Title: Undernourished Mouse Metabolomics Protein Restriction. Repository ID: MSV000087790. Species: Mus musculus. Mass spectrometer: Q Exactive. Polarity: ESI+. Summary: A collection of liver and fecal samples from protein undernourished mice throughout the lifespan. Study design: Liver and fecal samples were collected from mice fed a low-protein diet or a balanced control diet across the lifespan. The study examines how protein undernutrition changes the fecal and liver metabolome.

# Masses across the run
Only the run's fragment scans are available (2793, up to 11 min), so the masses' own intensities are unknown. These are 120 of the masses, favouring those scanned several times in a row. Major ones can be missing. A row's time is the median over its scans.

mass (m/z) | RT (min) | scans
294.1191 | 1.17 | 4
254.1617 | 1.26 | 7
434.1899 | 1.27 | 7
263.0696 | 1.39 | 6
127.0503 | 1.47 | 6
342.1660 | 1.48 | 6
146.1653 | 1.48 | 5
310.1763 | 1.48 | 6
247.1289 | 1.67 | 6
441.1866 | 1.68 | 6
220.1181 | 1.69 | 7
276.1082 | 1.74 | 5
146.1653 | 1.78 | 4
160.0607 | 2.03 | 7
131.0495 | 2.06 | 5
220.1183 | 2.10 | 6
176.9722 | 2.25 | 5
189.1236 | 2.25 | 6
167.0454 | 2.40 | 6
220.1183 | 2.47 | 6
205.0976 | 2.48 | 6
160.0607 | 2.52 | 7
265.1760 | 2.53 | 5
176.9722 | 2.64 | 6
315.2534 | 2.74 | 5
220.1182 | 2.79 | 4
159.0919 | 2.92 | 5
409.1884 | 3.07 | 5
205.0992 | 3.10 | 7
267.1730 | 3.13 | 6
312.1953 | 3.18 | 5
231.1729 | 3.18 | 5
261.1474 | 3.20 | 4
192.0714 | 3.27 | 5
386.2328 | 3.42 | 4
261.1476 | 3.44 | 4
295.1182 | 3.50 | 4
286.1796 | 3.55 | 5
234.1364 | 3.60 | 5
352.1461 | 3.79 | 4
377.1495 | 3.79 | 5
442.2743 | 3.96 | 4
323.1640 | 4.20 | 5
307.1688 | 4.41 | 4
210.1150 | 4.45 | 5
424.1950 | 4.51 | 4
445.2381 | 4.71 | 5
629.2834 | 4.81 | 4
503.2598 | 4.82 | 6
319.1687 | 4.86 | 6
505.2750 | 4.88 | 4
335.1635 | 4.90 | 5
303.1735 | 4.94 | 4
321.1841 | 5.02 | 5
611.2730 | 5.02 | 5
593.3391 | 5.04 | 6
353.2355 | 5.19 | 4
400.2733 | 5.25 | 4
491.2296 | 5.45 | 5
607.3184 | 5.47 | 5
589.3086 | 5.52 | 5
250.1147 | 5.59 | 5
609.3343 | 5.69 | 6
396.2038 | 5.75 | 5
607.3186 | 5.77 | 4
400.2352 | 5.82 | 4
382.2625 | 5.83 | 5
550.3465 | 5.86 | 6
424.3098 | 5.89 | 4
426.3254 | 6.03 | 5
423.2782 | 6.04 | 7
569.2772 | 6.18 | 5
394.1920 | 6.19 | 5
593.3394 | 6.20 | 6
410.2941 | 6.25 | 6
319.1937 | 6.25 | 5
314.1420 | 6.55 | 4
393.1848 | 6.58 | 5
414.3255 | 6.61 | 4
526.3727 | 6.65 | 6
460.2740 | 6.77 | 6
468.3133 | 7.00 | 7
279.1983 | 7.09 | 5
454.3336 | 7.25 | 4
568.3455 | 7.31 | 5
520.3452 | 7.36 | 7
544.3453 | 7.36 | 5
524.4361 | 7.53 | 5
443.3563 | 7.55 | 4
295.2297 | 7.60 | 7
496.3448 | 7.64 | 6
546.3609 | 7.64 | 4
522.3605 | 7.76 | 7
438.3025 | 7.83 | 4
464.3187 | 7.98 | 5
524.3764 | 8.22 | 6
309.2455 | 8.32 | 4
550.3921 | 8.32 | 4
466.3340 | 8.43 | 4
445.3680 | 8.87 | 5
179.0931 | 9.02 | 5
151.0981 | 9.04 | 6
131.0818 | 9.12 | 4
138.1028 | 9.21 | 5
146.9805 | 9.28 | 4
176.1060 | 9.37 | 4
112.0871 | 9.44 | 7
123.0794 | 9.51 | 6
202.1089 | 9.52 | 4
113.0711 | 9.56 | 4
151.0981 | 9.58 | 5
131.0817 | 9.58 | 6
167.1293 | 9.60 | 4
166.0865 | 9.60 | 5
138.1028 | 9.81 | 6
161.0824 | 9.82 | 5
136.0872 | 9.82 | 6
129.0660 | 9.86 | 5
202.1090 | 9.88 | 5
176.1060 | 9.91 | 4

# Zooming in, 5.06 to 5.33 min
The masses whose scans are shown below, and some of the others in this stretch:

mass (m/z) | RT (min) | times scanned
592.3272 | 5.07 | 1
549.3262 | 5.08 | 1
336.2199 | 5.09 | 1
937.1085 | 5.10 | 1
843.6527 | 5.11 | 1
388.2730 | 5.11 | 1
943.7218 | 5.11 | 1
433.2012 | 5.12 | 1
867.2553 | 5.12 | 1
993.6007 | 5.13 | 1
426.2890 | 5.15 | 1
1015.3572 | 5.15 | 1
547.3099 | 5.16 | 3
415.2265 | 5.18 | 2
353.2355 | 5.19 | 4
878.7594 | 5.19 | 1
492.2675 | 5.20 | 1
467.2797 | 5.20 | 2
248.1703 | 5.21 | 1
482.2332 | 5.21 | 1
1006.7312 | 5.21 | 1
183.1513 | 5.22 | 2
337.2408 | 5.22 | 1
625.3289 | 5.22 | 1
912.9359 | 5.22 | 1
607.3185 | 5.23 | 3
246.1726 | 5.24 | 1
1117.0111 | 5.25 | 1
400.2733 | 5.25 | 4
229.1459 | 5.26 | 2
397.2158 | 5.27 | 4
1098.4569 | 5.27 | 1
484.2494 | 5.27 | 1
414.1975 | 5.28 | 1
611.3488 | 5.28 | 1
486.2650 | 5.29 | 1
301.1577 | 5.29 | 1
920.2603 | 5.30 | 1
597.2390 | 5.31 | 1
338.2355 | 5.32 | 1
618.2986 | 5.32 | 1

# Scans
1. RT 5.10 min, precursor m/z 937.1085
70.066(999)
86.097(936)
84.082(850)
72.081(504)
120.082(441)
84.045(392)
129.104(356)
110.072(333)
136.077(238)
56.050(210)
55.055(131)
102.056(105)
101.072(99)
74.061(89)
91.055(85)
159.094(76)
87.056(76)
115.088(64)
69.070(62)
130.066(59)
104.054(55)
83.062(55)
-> Low-mass fragments fit 130.066 C9H8N+, 120.082 C8H10N+, 115.088 C5H11N2O+, 102.056 C4H8NO2+, 101.072 C4H9N2O+, 91.055 C7H7+, 87.056 C3H7N2O+, 86.097 C5H12N+, 84.082 C5H10N+, 84.045 C4H6NO+, 83.062 C4H7N2+, 74.061 C3H8NO+, 72.081 C4H10N+, 70.066 C4H8N+, 69.070 C5H9+, 56.050 C3H6N+, 55.055 C4H7+. Commonly read as 120.082 (phenylalanine immonium), 86.097 (leucine or isoleucine immonium), 84.082 (lysine or pipecolate immonium), though other structures fit.

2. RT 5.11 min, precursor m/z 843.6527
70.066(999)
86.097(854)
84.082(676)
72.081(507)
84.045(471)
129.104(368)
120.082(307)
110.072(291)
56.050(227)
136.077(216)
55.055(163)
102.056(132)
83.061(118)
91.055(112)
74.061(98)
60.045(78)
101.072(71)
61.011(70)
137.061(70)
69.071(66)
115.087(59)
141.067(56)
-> Low-mass fragments fit 120.082 C8H10N+, 115.087 C5H11N2O+, 102.056 C4H8NO2+, 101.072 C4H9N2O+, 91.055 C7H7+, 86.097 C5H12N+, 84.082 C5H10N+, 84.045 C4H6NO+, 83.061 C4H7N2+, 74.061 C3H8NO+, 72.081 C4H10N+, 70.066 C4H8N+, 69.071 C5H9+, 60.045 C2H6NO+, 56.050 C3H6N+, 55.055 C4H7+. Commonly read as 120.082 (phenylalanine immonium), 86.097 (leucine or isoleucine immonium), 84.082 (lysine or pipecolate immonium), though other structures fit.

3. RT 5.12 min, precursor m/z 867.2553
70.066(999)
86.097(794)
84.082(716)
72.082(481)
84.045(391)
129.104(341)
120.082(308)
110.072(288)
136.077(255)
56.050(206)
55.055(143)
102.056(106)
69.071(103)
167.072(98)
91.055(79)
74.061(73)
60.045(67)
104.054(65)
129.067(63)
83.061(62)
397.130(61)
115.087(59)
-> Low-mass fragments fit 120.082 C8H10N+, 115.087 C5H11N2O+, 102.056 C4H8NO2+, 91.055 C7H7+, 86.097 C5H12N+, 84.082 C5H10N+, 84.045 C4H6NO+, 83.061 C4H7N2+, 74.061 C3H8NO+, 72.082 C4H10N+, 70.066 C4H8N+, 69.071 C5H9+, 60.045 C2H6NO+, 56.050 C3H6N+, 55.055 C4H7+. Commonly read as 120.082 (phenylalanine immonium), 86.097 (leucine or isoleucine immonium), 84.082 (lysine or pipecolate immonium), though other structures fit.

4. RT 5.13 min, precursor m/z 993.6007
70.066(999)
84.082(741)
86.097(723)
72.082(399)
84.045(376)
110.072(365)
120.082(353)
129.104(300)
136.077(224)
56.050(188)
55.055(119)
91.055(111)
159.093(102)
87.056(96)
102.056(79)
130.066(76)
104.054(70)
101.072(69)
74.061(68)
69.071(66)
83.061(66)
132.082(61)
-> Low-mass fragments fit 132.082 C9H10N+, 130.066 C9H8N+, 120.082 C8H10N+, 102.056 C4H8NO2+, 101.072 C4H9N2O+, 91.055 C7H7+, 87.056 C3H7N2O+, 86.097 C5H12N+, 84.082 C5H10N+, 84.045 C4H6NO+, 83.061 C4H7N2+, 74.061 C3H8NO+, 72.082 C4H10N+, 70.066 C4H8N+, 69.071 C5H9+, 56.050 C3H6N+, 55.055 C4H7+. Commonly read as 120.082 (phenylalanine immonium), 86.097 (leucine or isoleucine immonium), 84.082 (lysine or pipecolate immonium), though other structures fit.

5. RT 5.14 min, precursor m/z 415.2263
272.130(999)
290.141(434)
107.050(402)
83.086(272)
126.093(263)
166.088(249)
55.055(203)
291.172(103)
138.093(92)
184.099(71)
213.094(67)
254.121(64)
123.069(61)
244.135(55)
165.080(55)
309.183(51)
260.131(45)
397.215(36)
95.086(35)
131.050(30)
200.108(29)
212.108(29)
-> Best ion formula, uncertain: C23H31N2O5+.
Fragment ions: 55.055 C4H7+; 83.086 C6H11+; 107.050 C7H7O+; 126.093 C7H12NO+; 138.093 C8H12NO+; 166.088 C9H12NO2+; 184.099 C9H14NO3+; 213.094 C14H13O2+; 244.135 C15H18NO2+; 254.121 C16H16NO2+; 260.131 C15H18NO3+; 272.130 C16H18NO3+; 290.141 C16H20NO4+; 291.172 C16H23N2O3+; 309.183 C16H25N2O4+

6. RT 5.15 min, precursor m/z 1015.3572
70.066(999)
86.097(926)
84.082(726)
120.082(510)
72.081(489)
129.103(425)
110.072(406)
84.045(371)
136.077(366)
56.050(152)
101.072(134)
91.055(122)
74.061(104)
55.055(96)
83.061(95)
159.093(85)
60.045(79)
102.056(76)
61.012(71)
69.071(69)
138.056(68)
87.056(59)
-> Low-mass fragments fit 120.082 C8H10N+, 102.056 C4H8NO2+, 101.072 C4H9N2O+, 91.055 C7H7+, 87.056 C3H7N2O+, 86.097 C5H12N+, 84.082 C5H10N+, 84.045 C4H6NO+, 83.061 C4H7N2+, 74.061 C3H8NO+, 72.081 C4H10N+, 70.066 C4H8N+, 69.071 C5H9+, 60.045 C2H6NO+, 56.050 C3H6N+, 55.055 C4H7+. Commonly read as 120.082 (phenylalanine immonium), 86.097 (leucine or isoleucine immonium), 84.082 (lysine or pipecolate immonium), though other structures fit.

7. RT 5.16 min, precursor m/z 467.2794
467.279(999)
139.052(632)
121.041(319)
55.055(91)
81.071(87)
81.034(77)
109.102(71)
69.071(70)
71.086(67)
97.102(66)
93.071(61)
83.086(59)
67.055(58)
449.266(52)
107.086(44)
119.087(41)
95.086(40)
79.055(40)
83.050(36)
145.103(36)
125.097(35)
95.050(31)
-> Low-mass fragments fit 145.103 C11H13+, 119.087 C9H11+, 109.102 C8H13+, 107.086 C8H11+, 97.102 C7H13+, 95.086 C7H11+, 93.071 C7H9+, 83.086 C6H11+, 81.071 C6H9+, 79.055 C6H7+, 71.086 C5H11+, 69.071 C5H9+, 67.055 C5H7+, 55.055 C4H7+. Formula candidates: C24H39N2O7+ 0.48.

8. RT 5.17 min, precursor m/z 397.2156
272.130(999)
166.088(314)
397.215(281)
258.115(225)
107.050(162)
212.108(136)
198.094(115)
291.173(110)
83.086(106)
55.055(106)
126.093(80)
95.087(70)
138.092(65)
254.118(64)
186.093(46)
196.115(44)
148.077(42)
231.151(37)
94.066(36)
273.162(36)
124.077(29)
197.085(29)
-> The ion is C23H29N2O4+. A better scan would help confirm this.
Fragment ions: 55.055 C4H7+; 83.086 C6H11+; 95.087 C7H11+; 107.050 C7H7O+; 126.093 C7H12NO+; 138.092 C8H12NO+; 148.077 C9H10NO+; 166.088 C9H12NO2+; 186.093 C12H12NO+; 196.115 C14H14N+; 198.094 C13H12NO+; 212.108 C14H14NO+; 254.118 C16H16NO2+; 258.115 C15H16NO3+; 272.130 C16H18NO3+; 291.173 C16H23N2O3+; 397.215 C23H29N2O4+ (precursor)

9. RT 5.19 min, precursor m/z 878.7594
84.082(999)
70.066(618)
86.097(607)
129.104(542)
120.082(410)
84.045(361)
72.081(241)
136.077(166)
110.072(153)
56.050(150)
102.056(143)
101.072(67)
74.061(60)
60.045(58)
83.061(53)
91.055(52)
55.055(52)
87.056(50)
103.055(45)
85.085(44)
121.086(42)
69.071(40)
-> Low-mass fragments fit 120.082 C8H10N+, 102.056 C4H8NO2+, 101.072 C4H9N2O+, 91.055 C7H7+, 87.056 C3H7N2O+, 86.097 C5H12N+, 84.082 C5H10N+, 84.045 C4H6NO+, 83.061 C4H7N2+, 74.061 C3H8NO+, 72.081 C4H10N+, 70.066 C4H8N+, 60.045 C2H6NO+, 56.050 C3H6N+, 55.055 C4H7+. Commonly read as 120.082 (phenylalanine immonium), 86.097 (leucine or isoleucine immonium), 84.082 (lysine or pipecolate immonium), though other structures fit.

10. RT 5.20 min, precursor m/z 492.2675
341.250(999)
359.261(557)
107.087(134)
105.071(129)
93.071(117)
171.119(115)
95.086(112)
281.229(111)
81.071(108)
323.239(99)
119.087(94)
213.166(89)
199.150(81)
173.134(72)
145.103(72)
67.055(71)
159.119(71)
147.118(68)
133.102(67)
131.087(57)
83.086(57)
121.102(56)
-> Best ion formula, uncertain: C23H42NO8S+. This ion alone may not settle the call.

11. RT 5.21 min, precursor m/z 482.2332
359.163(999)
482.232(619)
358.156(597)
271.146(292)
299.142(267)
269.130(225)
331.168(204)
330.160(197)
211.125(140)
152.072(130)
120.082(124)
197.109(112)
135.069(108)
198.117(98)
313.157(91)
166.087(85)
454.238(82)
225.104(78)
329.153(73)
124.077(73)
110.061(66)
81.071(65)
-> Low-mass fragments fit 120.082 C8H10N+, 81.071 C6H9+. Formula candidates: C24H37NO7P+ 0.10.

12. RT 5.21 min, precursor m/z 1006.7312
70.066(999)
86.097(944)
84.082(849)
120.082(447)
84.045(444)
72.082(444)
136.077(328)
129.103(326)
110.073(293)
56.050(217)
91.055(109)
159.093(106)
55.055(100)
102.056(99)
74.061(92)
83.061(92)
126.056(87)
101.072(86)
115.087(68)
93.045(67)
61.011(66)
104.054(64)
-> Low-mass fragments fit 120.082 C8H10N+, 115.087 C5H11N2O+, 102.056 C4H8NO2+, 101.072 C4H9N2O+, 91.055 C7H7+, 86.097 C5H12N+, 84.082 C5H10N+, 84.045 C4H6NO+, 83.061 C4H7N2+, 74.061 C3H8NO+, 72.082 C4H10N+, 70.066 C4H8N+, 56.050 C3H6N+, 55.055 C4H7+. Commonly read as 120.082 (phenylalanine immonium), 86.097 (leucine or isoleucine immonium), 84.082 (lysine or pipecolate immonium), though other structures fit.

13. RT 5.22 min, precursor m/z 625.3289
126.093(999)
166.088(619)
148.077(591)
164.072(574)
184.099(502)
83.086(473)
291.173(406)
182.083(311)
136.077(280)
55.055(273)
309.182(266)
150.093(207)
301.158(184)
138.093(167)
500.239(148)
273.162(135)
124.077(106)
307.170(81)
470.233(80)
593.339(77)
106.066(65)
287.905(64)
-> Best ion formula, uncertain: C33H45N4O8+.
Fragment ions: 55.055 C4H7+; 83.086 C6H11+; 106.066 C7H8N+; 124.077 C7H10NO+; 126.093 C7H12NO+; 136.077 C8H10NO+; 138.093 C8H12NO+; 148.077 C9H10NO+; 150.093 C9H12NO+; 164.072 C9H10NO2+; 166.088 C9H12NO2+; 182.083 C9H12NO3+; 184.099 C9H14NO3+; 273.162 C16H21N2O2+; 291.173 C16H23N2O3+; 301.158 C17H21N2O3+

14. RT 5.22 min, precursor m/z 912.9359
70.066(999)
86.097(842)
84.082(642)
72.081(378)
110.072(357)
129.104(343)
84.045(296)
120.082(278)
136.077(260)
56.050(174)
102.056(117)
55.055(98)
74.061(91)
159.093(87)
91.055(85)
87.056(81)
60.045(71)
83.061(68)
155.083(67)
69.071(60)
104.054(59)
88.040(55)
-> Low-mass fragments fit 120.082 C8H10N+, 102.056 C4H8NO2+, 91.055 C7H7+, 88.040 C3H6NO2+, 87.056 C3H7N2O+, 86.097 C5H12N+, 84.082 C5H10N+, 84.045 C4H6NO+, 83.061 C4H7N2+, 74.061 C3H8NO+, 72.081 C4H10N+, 70.066 C4H8N+, 69.071 C5H9+, 60.045 C2H6NO+, 56.050 C3H6N+, 55.055 C4H7+. Commonly read as 120.082 (phenylalanine immonium), 86.097 (leucine or isoleucine immonium), 84.082 (lysine or pipecolate immonium), though other structures fit.

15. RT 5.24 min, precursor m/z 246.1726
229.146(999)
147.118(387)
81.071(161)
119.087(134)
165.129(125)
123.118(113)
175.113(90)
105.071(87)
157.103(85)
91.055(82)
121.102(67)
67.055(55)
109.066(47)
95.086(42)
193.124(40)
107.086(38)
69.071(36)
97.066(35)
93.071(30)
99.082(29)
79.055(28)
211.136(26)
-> Probably FA 12:2;O2, C12H20O4, as [M+NH4]+.
Fragment ions: 67.055 C5H7+; 81.071 C6H9+; 91.055 C7H7+; 95.086 C7H11+; 105.071 C8H9+; 109.066 C7H9O+; 119.087 C9H11+; 121.102 C9H13+; 123.118 C9H15+; 147.118 C11H15+; 157.103 C12H13+; 165.129 C11H17O+; 175.113 C12H15O+; 193.124 C12H17O2+; 229.146 C12H21O4+

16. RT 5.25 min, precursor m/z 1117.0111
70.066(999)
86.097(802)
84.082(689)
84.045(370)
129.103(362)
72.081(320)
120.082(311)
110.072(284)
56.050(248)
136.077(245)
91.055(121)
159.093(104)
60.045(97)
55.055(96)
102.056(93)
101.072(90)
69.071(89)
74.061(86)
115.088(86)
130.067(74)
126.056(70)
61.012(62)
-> Low-mass fragments fit 130.067 C9H8N+, 120.082 C8H10N+, 115.088 C5H11N2O+, 102.056 C4H8NO2+, 101.072 C4H9N2O+, 91.055 C7H7+, 86.097 C5H12N+, 84.082 C5H10N+, 84.045 C4H6NO+, 74.061 C3H8NO+, 72.081 C4H10N+, 70.066 C4H8N+, 69.071 C5H9+, 60.045 C2H6NO+, 56.050 C3H6N+, 55.055 C4H7+. Commonly read as 120.082 (phenylalanine immonium), 86.097 (leucine or isoleucine immonium), 84.082 (lysine or pipecolate immonium), though other structures fit.

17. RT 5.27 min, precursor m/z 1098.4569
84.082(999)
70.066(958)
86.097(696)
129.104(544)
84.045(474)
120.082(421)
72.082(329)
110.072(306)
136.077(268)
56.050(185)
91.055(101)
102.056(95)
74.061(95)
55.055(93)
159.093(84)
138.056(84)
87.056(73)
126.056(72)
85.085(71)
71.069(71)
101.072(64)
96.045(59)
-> Low-mass fragments fit 120.082 C8H10N+, 102.056 C4H8NO2+, 101.072 C4H9N2O+, 91.055 C7H7+, 87.056 C3H7N2O+, 86.097 C5H12N+, 84.082 C5H10N+, 84.045 C4H6NO+, 74.061 C3H8NO+, 72.082 C4H10N+, 70.066 C4H8N+, 56.050 C3H6N+, 55.055 C4H7+. Commonly read as 120.082 (phenylalanine immonium), 86.097 (leucine or isoleucine immonium), 84.082 (lysine or pipecolate immonium), though other structures fit.

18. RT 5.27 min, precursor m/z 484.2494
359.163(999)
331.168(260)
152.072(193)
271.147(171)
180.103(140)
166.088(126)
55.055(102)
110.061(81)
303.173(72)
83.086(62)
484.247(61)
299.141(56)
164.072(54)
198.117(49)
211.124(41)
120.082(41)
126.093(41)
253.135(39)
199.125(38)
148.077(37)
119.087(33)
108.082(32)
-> C26H34N3O6+; most likely C26H33N3O6 as [M+H]+. No structure assigned.
Fragment ions: 55.055 C4H7+; 83.086 C6H11+; 110.061 C6H8NO+; 120.082 C8H10N+; 126.093 C7H12NO+; 152.072 C8H10NO2+; 164.072 C9H10NO2+; 166.088 C9H12NO2+; 180.103 C10H14NO2+; 211.124 C14H15N2+; 271.147 C16H19N2O2+; 299.141 C17H19N2O3+; 303.173 C17H23N2O3+; 331.168 C18H23N2O4+; 359.163 C19H23N2O5+; 484.247 C26H34N3O6+ (precursor)

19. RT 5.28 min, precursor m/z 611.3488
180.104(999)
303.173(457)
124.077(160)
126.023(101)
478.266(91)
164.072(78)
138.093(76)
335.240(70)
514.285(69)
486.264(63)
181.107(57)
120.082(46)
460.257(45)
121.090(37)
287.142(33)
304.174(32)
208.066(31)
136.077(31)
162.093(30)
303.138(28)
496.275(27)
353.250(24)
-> Best ion formula, uncertain: C33H47N4O7+. The call may need more than this one scan.
Fragment ions: 120.082 C8H10N+; 124.077 C7H10NO+; 138.093 C8H12NO+; 164.072 C9H10NO2+; 180.104 C10H14NO2+; 303.173 C17H23N2O3+; 335.240 C24H31O+; 514.285 C29H40NO7+

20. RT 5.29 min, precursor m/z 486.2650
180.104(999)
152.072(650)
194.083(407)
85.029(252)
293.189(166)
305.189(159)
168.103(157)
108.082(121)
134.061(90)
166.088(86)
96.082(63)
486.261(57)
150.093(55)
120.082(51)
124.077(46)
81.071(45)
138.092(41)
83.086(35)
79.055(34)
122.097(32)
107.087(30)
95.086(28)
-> C26H36N3O6+; most likely C26H35N3O6 as [M+H]+. No structure assigned.
Fragment ions: 81.071 C6H9+; 85.029 C4H5O2+; 96.082 C6H10N+; 108.082 C7H10N+; 120.082 C8H10N+; 124.077 C7H10NO+; 134.061 C8H8NO+; 138.092 C8H12NO+; 150.093 C9H12NO+; 152.072 C8H10NO2+; 166.088 C9H12NO2+; 168.103 C9H14NO2+; 180.104 C10H14NO2+; 194.083 C10H12NO3+; 293.189 C16H25N2O3+; 305.189 C17H25N2O3+; 486.261 C26H36N3O6+ (precursor)
Ranked candidates for C26H35N3O6 [M+H]+: CCC1C(=O)NC(Cc2[nH]c(Cc3[nH]c(C=O)c(C)c3CCC(=O)O)c(CCC(=O)O)c2C)C1C (in silico) (12%); other (88%)

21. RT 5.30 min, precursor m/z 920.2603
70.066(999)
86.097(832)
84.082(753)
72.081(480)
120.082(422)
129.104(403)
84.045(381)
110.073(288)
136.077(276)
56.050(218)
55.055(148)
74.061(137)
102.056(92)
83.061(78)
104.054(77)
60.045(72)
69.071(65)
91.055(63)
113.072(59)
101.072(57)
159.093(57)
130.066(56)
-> Low-mass fragments fit 130.066 C9H8N+, 120.082 C8H10N+, 113.072 C5H9N2O+, 102.056 C4H8NO2+, 101.072 C4H9N2O+, 91.055 C7H7+, 86.097 C5H12N+, 84.082 C5H10N+, 84.045 C4H6NO+, 83.061 C4H7N2+, 74.061 C3H8NO+, 72.081 C4H10N+, 70.066 C4H8N+, 69.071 C5H9+, 60.045 C2H6NO+, 56.050 C3H6N+, 55.055 C4H7+. Commonly read as 120.082 (phenylalanine immonium), 86.097 (leucine or isoleucine immonium), 84.082 (lysine or pipecolate immonium), though other structures fit.

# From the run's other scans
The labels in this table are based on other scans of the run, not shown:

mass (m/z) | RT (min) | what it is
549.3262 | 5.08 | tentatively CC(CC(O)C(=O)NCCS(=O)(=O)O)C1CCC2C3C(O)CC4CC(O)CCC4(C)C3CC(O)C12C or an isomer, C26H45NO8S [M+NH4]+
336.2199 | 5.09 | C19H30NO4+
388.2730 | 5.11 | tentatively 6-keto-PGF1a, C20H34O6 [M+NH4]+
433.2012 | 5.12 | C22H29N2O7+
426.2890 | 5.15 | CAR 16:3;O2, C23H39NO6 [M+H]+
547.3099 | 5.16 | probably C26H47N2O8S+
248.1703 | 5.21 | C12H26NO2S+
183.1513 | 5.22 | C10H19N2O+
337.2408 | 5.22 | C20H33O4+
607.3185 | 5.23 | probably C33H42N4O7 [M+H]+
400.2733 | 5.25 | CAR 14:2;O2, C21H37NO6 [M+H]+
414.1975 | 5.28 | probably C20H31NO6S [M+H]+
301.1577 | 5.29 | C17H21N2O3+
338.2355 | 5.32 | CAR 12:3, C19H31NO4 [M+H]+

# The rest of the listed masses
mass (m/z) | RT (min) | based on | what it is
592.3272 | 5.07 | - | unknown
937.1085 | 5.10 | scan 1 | unknown
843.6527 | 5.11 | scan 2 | unknown
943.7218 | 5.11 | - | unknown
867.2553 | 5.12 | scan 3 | unknown
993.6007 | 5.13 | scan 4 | unknown
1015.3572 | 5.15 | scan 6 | unknown
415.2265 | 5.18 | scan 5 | tentatively C23H31N2O5+
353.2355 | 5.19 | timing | probably [M+H-H2O]+ of the molecule that gives 388.2730 (tentatively 6-keto-PGF1a)
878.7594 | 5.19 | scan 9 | unknown
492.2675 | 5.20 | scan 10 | tentatively C23H42NO8S+
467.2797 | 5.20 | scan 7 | unknown
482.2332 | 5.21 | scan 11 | unknown
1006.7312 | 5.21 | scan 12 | unknown
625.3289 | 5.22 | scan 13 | tentatively C33H45N4O8+
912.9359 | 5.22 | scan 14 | unknown
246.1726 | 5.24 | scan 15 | likely FA 12:2;O2, C12H20O4 [M+NH4]+
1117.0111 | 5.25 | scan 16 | unknown
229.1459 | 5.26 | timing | probably [M+H]+ of the molecule that gives 246.1726 (likely FA 12:2;O2)
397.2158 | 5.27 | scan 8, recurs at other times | probably C23H29N2O4+ (perhaps background, or a peak's tail)
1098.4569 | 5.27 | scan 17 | unknown
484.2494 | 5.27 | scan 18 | probably C26H33N3O6 [M+H]+
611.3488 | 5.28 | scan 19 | tentatively C33H47N4O7+
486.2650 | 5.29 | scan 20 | probably C26H35N3O6 [M+H]+
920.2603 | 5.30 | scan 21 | unknown
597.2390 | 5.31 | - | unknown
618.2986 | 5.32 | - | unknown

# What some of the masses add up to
- At 5.11 min, 2 masses probably come from one molecule, tentatively 6-keto-PGF1a (C20H34O6): 388.2730 [M+NH4]+ and 353.2355 [M+H-H2O]+.
- At 5.24 min, 2 masses probably come from one molecule, likely FA 12:2;O2 (C12H20O4): 246.1726 [M+NH4]+ and 229.1459 [M+H]+.